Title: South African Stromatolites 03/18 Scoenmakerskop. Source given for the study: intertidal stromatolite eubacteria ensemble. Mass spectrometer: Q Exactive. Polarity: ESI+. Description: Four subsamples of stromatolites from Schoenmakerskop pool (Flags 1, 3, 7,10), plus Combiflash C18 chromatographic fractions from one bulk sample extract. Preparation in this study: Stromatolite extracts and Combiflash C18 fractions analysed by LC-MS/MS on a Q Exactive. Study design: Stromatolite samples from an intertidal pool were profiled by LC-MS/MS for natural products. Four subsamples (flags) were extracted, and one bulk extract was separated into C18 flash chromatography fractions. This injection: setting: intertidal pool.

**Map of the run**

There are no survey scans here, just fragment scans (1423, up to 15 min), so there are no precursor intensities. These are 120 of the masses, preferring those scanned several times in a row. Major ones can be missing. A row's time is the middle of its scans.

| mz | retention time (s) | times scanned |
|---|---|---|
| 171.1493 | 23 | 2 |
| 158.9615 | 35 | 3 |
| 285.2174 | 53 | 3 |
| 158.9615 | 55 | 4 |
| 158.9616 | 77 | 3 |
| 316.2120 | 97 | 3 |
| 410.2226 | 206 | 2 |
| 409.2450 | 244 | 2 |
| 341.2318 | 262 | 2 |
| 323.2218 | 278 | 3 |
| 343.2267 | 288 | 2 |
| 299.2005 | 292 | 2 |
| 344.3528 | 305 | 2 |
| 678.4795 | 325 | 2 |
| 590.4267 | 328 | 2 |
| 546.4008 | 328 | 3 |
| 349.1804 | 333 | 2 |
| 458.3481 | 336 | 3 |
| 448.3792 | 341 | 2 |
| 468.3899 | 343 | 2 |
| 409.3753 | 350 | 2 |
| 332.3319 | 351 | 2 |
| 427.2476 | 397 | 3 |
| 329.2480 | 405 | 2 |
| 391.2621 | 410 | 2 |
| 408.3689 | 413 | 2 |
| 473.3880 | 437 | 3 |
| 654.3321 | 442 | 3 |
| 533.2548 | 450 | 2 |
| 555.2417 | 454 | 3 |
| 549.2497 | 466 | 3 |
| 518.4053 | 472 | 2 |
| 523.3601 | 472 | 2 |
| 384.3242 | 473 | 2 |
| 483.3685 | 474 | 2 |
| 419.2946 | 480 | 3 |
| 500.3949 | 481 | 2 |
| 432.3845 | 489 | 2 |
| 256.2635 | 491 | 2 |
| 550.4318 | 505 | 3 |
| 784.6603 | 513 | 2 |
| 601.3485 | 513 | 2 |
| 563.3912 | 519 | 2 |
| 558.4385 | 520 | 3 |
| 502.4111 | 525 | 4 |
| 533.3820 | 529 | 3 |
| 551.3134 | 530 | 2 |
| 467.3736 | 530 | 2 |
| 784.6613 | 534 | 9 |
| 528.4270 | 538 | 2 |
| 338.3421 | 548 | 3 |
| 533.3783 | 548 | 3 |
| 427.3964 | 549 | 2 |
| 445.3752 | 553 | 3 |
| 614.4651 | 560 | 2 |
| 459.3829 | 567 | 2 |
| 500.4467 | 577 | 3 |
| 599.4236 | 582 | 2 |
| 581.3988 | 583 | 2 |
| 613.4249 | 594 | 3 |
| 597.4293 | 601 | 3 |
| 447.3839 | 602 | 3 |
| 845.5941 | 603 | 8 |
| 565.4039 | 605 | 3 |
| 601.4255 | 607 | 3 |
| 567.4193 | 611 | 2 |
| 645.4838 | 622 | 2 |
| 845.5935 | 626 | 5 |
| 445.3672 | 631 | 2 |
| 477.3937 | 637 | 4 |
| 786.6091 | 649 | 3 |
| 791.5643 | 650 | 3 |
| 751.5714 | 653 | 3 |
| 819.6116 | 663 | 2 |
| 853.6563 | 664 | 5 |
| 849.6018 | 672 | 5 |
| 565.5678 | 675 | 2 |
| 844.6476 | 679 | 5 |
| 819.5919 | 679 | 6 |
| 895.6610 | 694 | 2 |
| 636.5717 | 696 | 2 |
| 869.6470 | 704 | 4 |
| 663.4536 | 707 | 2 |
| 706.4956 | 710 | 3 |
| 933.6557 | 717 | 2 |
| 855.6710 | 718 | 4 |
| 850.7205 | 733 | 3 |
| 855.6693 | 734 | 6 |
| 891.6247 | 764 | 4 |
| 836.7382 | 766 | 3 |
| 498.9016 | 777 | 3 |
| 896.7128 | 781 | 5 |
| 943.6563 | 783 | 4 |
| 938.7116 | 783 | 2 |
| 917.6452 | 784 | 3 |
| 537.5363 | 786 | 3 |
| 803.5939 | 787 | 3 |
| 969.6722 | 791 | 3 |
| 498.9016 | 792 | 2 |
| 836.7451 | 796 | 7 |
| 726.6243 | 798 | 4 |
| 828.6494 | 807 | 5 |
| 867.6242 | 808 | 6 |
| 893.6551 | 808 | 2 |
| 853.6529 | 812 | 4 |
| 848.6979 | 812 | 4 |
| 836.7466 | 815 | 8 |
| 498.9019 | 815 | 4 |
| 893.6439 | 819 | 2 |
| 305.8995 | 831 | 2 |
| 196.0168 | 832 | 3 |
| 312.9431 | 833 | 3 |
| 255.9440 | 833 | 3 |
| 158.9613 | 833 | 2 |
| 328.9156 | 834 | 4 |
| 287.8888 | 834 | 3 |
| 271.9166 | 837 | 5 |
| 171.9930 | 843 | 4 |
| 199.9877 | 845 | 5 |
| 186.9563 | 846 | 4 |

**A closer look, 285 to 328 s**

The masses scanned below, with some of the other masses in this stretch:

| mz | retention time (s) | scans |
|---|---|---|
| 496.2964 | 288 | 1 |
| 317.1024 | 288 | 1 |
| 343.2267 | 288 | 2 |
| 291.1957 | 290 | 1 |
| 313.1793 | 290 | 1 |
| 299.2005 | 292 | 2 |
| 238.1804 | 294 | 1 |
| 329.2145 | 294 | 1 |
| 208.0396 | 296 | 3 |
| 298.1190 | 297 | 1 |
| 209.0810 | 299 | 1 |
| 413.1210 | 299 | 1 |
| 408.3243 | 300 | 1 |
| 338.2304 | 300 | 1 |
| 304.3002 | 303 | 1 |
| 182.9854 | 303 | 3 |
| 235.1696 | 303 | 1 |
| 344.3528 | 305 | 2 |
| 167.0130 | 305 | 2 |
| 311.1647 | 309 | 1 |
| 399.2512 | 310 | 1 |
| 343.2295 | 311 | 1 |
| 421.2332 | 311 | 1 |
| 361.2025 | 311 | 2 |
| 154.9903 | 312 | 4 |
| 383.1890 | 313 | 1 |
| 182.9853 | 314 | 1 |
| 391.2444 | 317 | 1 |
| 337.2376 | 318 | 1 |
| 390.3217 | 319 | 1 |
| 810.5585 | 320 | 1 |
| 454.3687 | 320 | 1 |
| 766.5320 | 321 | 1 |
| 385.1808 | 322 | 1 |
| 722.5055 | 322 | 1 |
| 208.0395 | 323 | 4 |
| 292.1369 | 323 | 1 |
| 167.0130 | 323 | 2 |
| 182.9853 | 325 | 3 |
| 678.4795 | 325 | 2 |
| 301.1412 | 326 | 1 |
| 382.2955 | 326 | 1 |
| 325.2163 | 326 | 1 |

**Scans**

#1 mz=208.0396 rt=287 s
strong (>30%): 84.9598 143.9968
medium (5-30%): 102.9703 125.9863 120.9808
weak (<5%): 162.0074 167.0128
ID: Probably not a sample metabolite as such: calcium adduct ion, CaC7H10N3O2+.

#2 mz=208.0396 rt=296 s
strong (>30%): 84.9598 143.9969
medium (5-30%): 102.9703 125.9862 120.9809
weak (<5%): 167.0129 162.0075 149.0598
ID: Probably not a sample metabolite as such: calcium adduct ion, CaC7H10N3O2+.

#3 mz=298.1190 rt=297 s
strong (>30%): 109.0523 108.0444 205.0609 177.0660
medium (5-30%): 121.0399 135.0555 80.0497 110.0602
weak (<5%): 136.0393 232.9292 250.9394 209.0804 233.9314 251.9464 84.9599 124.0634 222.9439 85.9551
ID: C16H16N3O3+; most likely C16H15N3O3 as [M+H]+. No structure assigned.
Annotated peaks:
- 80.0497 = C5H6N+
- 108.0444 = C6H6NO+
- 109.0523 = C6H7NO+•
- 110.0602 = C6H8NO+
- 121.0399 = C6H5N2O+
- 135.0555 = C7H7N2O+
- 177.0660 = C9H9N2O2+
- 205.0609 = C10H9N2O3+ loss of C6H7N
Ranked candidates for C16H15N3O3 [M+H]+:
- 0.10 CC(O)=C(N=Nc1ccccc1O)C(=O)Nc1ccccc1
- 0.07 COc1cc(-c2nc(-c3ccc(C)c(OC)c3)no2)ccn1
- 0.06 2-[(2-hydroxyphenyl)diazenyl]-3-oxo-N-phenylbutanamide, CC(=O)C(N=Nc1ccccc1O)C(=O)Nc1ccccc1
- 0.77 something else

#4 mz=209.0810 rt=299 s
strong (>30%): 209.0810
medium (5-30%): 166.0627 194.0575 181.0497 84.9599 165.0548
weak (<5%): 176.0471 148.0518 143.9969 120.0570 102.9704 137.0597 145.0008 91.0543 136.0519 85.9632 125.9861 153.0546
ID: The ion is C11H13O4+.
Annotated peaks:
- 91.0543 = C7H7+
- 120.0570 = C8H8O+•
- 136.0519 = C8H8O2+•
- 137.0597 = C8H9O2+ loss of C3H4O2
- 148.0518 = C9H8O2+•
- 153.0546 = C8H9O3+ loss of C3H4O
- 165.0548 = C9H9O3+ loss of C2H4O
- 166.0627 = C9H10O3+•
- 176.0471 = C10H8O3+•
- 181.0497 = C9H9O4+ loss of C2H4
- 194.0575 = C10H10O4+•
- 209.0810 = precursor

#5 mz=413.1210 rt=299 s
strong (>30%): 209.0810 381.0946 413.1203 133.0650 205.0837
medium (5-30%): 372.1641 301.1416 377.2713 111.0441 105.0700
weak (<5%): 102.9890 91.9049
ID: Best ion formula, uncertain: C20H22NaO8+.
Annotated peaks:
- 105.0700 = C8H9+
- 111.0441 = C6H7O2+
- 133.0650 = C9H9O+
- 205.0837 = C10H14NaO3+
- 209.0810 = C11H13O4+
- 381.0946 = C19H18NaO7+ loss of CH4O
- 413.1203 = precursor

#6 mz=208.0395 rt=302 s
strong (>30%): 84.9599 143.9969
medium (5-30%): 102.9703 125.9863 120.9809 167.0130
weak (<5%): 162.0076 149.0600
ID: Probably not a sample metabolite as such: calcium adduct ion, CaC7H10N3O2+.

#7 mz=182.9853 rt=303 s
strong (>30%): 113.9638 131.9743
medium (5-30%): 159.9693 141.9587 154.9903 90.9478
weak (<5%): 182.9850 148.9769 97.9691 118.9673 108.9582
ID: Likely inorganic or metal-containing ion.

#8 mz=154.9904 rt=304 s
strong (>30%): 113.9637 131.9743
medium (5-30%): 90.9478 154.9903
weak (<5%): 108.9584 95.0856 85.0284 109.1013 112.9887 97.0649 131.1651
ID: Probably not a sample metabolite as such: iron adduct ion, FeC4H7N2O+.

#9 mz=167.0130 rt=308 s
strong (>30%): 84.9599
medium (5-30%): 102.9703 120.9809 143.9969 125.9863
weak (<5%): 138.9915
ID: Likely inorganic or metal-containing ion.

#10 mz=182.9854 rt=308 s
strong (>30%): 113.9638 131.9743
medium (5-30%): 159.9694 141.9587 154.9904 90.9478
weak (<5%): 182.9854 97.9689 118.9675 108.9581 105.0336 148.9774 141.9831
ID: Likely inorganic or metal-containing ion.

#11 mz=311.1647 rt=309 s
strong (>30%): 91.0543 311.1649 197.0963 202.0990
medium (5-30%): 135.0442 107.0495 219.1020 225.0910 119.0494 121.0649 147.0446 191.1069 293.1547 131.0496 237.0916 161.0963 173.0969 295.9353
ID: The ion is C20H23O3+.
Annotated peaks:
- 91.0543 = C7H7+
- 107.0495 = C7H7O+
- 119.0494 = C8H7O+
- 121.0649 = C8H9O+
- 131.0496 = C9H7O+
- 135.0442 = C8H7O2+
- 147.0446 = C9H7O2+
- 161.0963 = C11H13O+
- 173.0969 = C12H13O+
- 191.1069 = C12H15O2+
- 197.0963 = C14H13O+
- 202.0990 = C13H14O2+•
- 219.1020 = C13H15O3+ loss of C7H8
- 225.0910 = C15H13O2+ loss of C5H10O
- 237.0916 = C16H13O2+ loss of C4H10O
- 293.1547 = C20H21O2+ loss of H2O
- 311.1649 = precursor

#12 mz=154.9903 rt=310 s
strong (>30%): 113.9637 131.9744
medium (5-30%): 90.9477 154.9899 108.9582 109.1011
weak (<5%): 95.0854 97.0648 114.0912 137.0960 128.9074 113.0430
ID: Probably not a sample metabolite as such: iron adduct ion, FeC4H7N2O+.

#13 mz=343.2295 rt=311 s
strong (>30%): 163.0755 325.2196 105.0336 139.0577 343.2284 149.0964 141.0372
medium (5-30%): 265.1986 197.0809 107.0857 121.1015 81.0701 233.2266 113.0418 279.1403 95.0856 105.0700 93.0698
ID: Neutral losses: H2O to 325.2196. Low-mass fragments fit 121.1015 C9H13+, 107.0857 C8H11+, 105.0700 C8H9+, 95.0856 C7H11+, 93.0698 C7H9+, 81.0701 C6H9+. Ranked ion formulas (unconfirmed): C19H35O3S+ 0.48. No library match.

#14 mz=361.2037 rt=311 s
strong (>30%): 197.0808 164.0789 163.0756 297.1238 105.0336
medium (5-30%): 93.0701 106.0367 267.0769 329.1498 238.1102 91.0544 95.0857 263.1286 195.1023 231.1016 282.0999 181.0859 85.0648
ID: Low-mass fragments fit 95.0857 C7H11+, 93.0701 C7H9+, 91.0544 C7H7+, 85.0648 C5H9O+. Formula: undetermined. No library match.

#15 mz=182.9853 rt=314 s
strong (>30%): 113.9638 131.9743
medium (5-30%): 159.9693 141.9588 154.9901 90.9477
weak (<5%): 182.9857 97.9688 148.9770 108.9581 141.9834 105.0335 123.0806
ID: Likely inorganic or metal-containing ion.

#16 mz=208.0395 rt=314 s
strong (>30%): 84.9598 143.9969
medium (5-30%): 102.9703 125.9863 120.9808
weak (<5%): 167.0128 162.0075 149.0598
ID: Probably not a sample metabolite as such: calcium adduct ion, CaC7H10N3O2+.

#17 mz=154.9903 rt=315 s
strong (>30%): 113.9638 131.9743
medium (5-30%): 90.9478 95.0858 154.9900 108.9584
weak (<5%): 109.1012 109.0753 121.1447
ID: Probably not a sample metabolite as such: iron adduct ion, FeC4H7N2O+.

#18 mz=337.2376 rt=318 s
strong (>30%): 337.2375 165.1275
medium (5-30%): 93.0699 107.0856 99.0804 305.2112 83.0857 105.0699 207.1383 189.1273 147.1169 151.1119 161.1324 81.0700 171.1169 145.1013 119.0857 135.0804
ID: The ion is C20H33O4+.
Annotated peaks:
- 81.0700 = C6H9+
- 83.0857 = C6H11+
- 93.0699 = C7H9+
- 99.0804 = C6H11O+
- 105.0699 = C8H9+
- 107.0856 = C8H11+
- 119.0857 = C9H11+
- 135.0804 = C9H11O+
- 145.1013 = C11H13+
- 147.1169 = C11H15+
- 151.1119 = C10H15O+
- 161.1324 = C12H17+
- 165.1275 = C11H17O+
- 171.1169 = C13H15+
- 189.1273 = C13H17O+
- 207.1383 = C13H19O2+
- 305.2112 = C19H29O3+ loss of CH4O
- 337.2375 = precursor

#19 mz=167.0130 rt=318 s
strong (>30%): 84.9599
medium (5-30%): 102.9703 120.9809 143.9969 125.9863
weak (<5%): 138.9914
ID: Likely inorganic or metal-containing ion.

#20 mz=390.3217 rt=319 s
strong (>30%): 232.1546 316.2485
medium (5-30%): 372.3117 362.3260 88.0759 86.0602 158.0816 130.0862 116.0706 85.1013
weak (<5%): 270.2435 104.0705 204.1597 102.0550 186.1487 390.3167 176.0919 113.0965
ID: C21H44NO5+; most likely C21H43NO5 as [M+H]+. No structure assigned.
Annotated peaks:
- 85.1013 = C6H13+
- 86.0602 = C4H8NO+
- 88.0759 = C4H10NO+
- 116.0706 = C5H10NO2+
- 130.0862 = C6H12NO2+
- 158.0816 = C7H12NO3+
- 232.1546 = C11H22NO4+
- 316.2485 = C17H34NO4+ loss of C4H10O
- 362.3260 = C20H44NO4+ loss of CO
- 372.3117 = C21H42NO4+ loss of H2O

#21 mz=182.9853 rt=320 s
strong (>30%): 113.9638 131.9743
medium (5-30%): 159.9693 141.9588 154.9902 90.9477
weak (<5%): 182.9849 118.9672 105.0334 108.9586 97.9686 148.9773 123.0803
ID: Likely inorganic or metal-containing ion.

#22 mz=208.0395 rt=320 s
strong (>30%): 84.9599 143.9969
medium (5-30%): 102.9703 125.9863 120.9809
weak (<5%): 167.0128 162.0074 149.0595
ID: Probably not a sample metabolite as such: calcium adduct ion, CaC7H10N3O2+.

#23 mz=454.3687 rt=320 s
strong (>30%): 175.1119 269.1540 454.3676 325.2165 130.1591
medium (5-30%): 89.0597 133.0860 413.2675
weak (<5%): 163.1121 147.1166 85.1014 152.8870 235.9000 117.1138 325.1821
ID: Low-mass fragments fit 133.0860 C6H13O3+, 130.1591 C8H20N+, 89.0597 C4H9O2+. Formula: undetermined. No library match.

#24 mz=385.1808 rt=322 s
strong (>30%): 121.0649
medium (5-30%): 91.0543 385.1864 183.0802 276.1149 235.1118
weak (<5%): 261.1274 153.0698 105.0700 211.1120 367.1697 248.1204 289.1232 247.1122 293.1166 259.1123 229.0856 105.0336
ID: Best ion formula, uncertain: C26H25O3+.
Annotated peaks:
- 91.0543 = C7H7+
- 105.0700 = C8H9+
- 121.0649 = C8H9O+
- 153.0698 = C12H9+
- 183.0802 = C13H11O+
- 211.1120 = C15H15O+
- 235.1118 = C17H15O+
- 261.1274 = C19H17O+
- 367.1697 = C26H23O2+ loss of H2O

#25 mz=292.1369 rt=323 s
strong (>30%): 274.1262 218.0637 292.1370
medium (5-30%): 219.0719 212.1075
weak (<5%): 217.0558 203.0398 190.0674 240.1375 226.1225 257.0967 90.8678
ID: C16H22NO2S+; most likely C16H21NO2S as [M+H]+. No structure assigned.
Annotated peaks:
- 212.1075 = C14H14NO+
- 218.0637 = C12H12NOS+ loss of C4H10O
- 274.1262 = C16H20NOS+ loss of H2O
- 292.1370 = precursor

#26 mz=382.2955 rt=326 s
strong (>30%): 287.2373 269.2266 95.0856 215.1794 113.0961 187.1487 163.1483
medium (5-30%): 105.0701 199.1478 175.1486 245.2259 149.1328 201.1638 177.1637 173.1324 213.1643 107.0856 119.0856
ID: C22H40NO4+; most likely C22H36O4 as [M+NH4]+. No structure assigned.
Annotated peaks:
- 95.0856 = C7H11+
- 105.0701 = C8H9+
- 107.0856 = C8H11+
- 113.0961 = C7H13O+
- 119.0856 = C9H11+
- 149.1328 = C11H17+
- 163.1483 = C12H19+
- 173.1324 = C13H17+
- 175.1486 = C13H19+
- 177.1637 = C13H21+
- 187.1487 = C14H19+
- 199.1478 = C15H19+
- 201.1638 = C15H21+
- 245.2259 = C18H29+
- 269.2266 = C20H29+
- 287.2373 = C20H31O+

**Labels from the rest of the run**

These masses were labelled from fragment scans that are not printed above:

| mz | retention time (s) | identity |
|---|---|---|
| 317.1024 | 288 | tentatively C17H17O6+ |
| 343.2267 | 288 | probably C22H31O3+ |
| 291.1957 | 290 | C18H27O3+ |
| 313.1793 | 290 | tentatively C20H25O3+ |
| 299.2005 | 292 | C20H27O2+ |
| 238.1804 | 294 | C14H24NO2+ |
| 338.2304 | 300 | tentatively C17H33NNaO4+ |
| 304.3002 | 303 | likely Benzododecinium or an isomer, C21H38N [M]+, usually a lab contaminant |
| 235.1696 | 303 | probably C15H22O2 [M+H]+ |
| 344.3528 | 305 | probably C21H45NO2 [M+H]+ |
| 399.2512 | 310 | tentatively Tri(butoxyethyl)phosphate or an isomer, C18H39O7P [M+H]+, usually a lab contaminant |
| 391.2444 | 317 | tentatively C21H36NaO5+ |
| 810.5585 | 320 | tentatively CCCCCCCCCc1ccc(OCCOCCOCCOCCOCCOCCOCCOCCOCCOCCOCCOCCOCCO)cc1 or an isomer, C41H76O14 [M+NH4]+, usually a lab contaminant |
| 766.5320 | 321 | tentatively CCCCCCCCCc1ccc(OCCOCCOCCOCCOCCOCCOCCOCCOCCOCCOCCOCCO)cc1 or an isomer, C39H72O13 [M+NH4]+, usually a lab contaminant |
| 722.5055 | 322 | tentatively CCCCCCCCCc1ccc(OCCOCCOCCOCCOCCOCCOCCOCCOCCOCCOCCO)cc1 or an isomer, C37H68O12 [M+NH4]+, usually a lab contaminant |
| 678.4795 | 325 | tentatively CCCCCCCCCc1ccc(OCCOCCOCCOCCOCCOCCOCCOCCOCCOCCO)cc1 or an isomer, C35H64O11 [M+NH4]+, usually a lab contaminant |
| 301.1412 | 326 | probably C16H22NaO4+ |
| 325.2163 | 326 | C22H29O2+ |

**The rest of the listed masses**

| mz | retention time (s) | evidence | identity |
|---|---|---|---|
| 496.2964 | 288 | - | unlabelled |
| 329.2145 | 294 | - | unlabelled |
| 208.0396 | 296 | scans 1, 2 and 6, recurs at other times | probably a calcium adduct ion (perhaps background, or a peak's tail) |
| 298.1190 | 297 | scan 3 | probably C16H15N3O3 [M+H]+ |
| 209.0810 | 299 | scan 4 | C11H13O4+ |
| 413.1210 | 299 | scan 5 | tentatively C20H22NaO8+ |
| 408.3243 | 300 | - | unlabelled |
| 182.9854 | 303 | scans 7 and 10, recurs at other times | probably an inorganic or metal-containing ion (perhaps background, or a peak's tail) |
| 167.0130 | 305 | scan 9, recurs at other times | probably an inorganic or metal-containing ion (perhaps background, or a peak's tail) |
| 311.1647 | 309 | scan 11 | C20H23O3+ |
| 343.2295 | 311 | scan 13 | unlabelled |
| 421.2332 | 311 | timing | probably [M+Na]+ of the molecule that gives 399.2512 (tentatively Tri(butoxyethyl)phosphate or an isomer), usually a lab contaminant |
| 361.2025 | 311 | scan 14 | unlabelled |
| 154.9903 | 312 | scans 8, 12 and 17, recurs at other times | probably an iron adduct ion (perhaps background, or a peak's tail) |
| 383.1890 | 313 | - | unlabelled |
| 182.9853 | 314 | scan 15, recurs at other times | probably an inorganic or metal-containing ion (perhaps background, or a peak's tail) |
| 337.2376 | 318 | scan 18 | C20H33O4+ |
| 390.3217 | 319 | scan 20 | probably C21H43NO5 [M+H]+ |
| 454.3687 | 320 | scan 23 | unlabelled |
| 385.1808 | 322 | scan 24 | tentatively C26H25O3+ |
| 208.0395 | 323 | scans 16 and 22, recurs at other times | probably a calcium adduct ion (perhaps background, or a peak's tail) |
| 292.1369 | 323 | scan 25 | probably C16H21NO2S [M+H]+ |
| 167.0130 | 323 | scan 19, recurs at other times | probably an inorganic or metal-containing ion (perhaps background, or a peak's tail) |
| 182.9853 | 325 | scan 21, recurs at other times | probably an inorganic or metal-containing ion (perhaps background, or a peak's tail) |
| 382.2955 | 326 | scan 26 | probably C22H36O4 [M+NH4]+ |

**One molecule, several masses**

- At 310 s, 2 masses probably come from one molecule, tentatively Tri(butoxyethyl)phosphate or an isomer (C18H39O7P), usually a lab contaminant: 399.2512 [M+H]+ and 421.2332 [M+Na]+.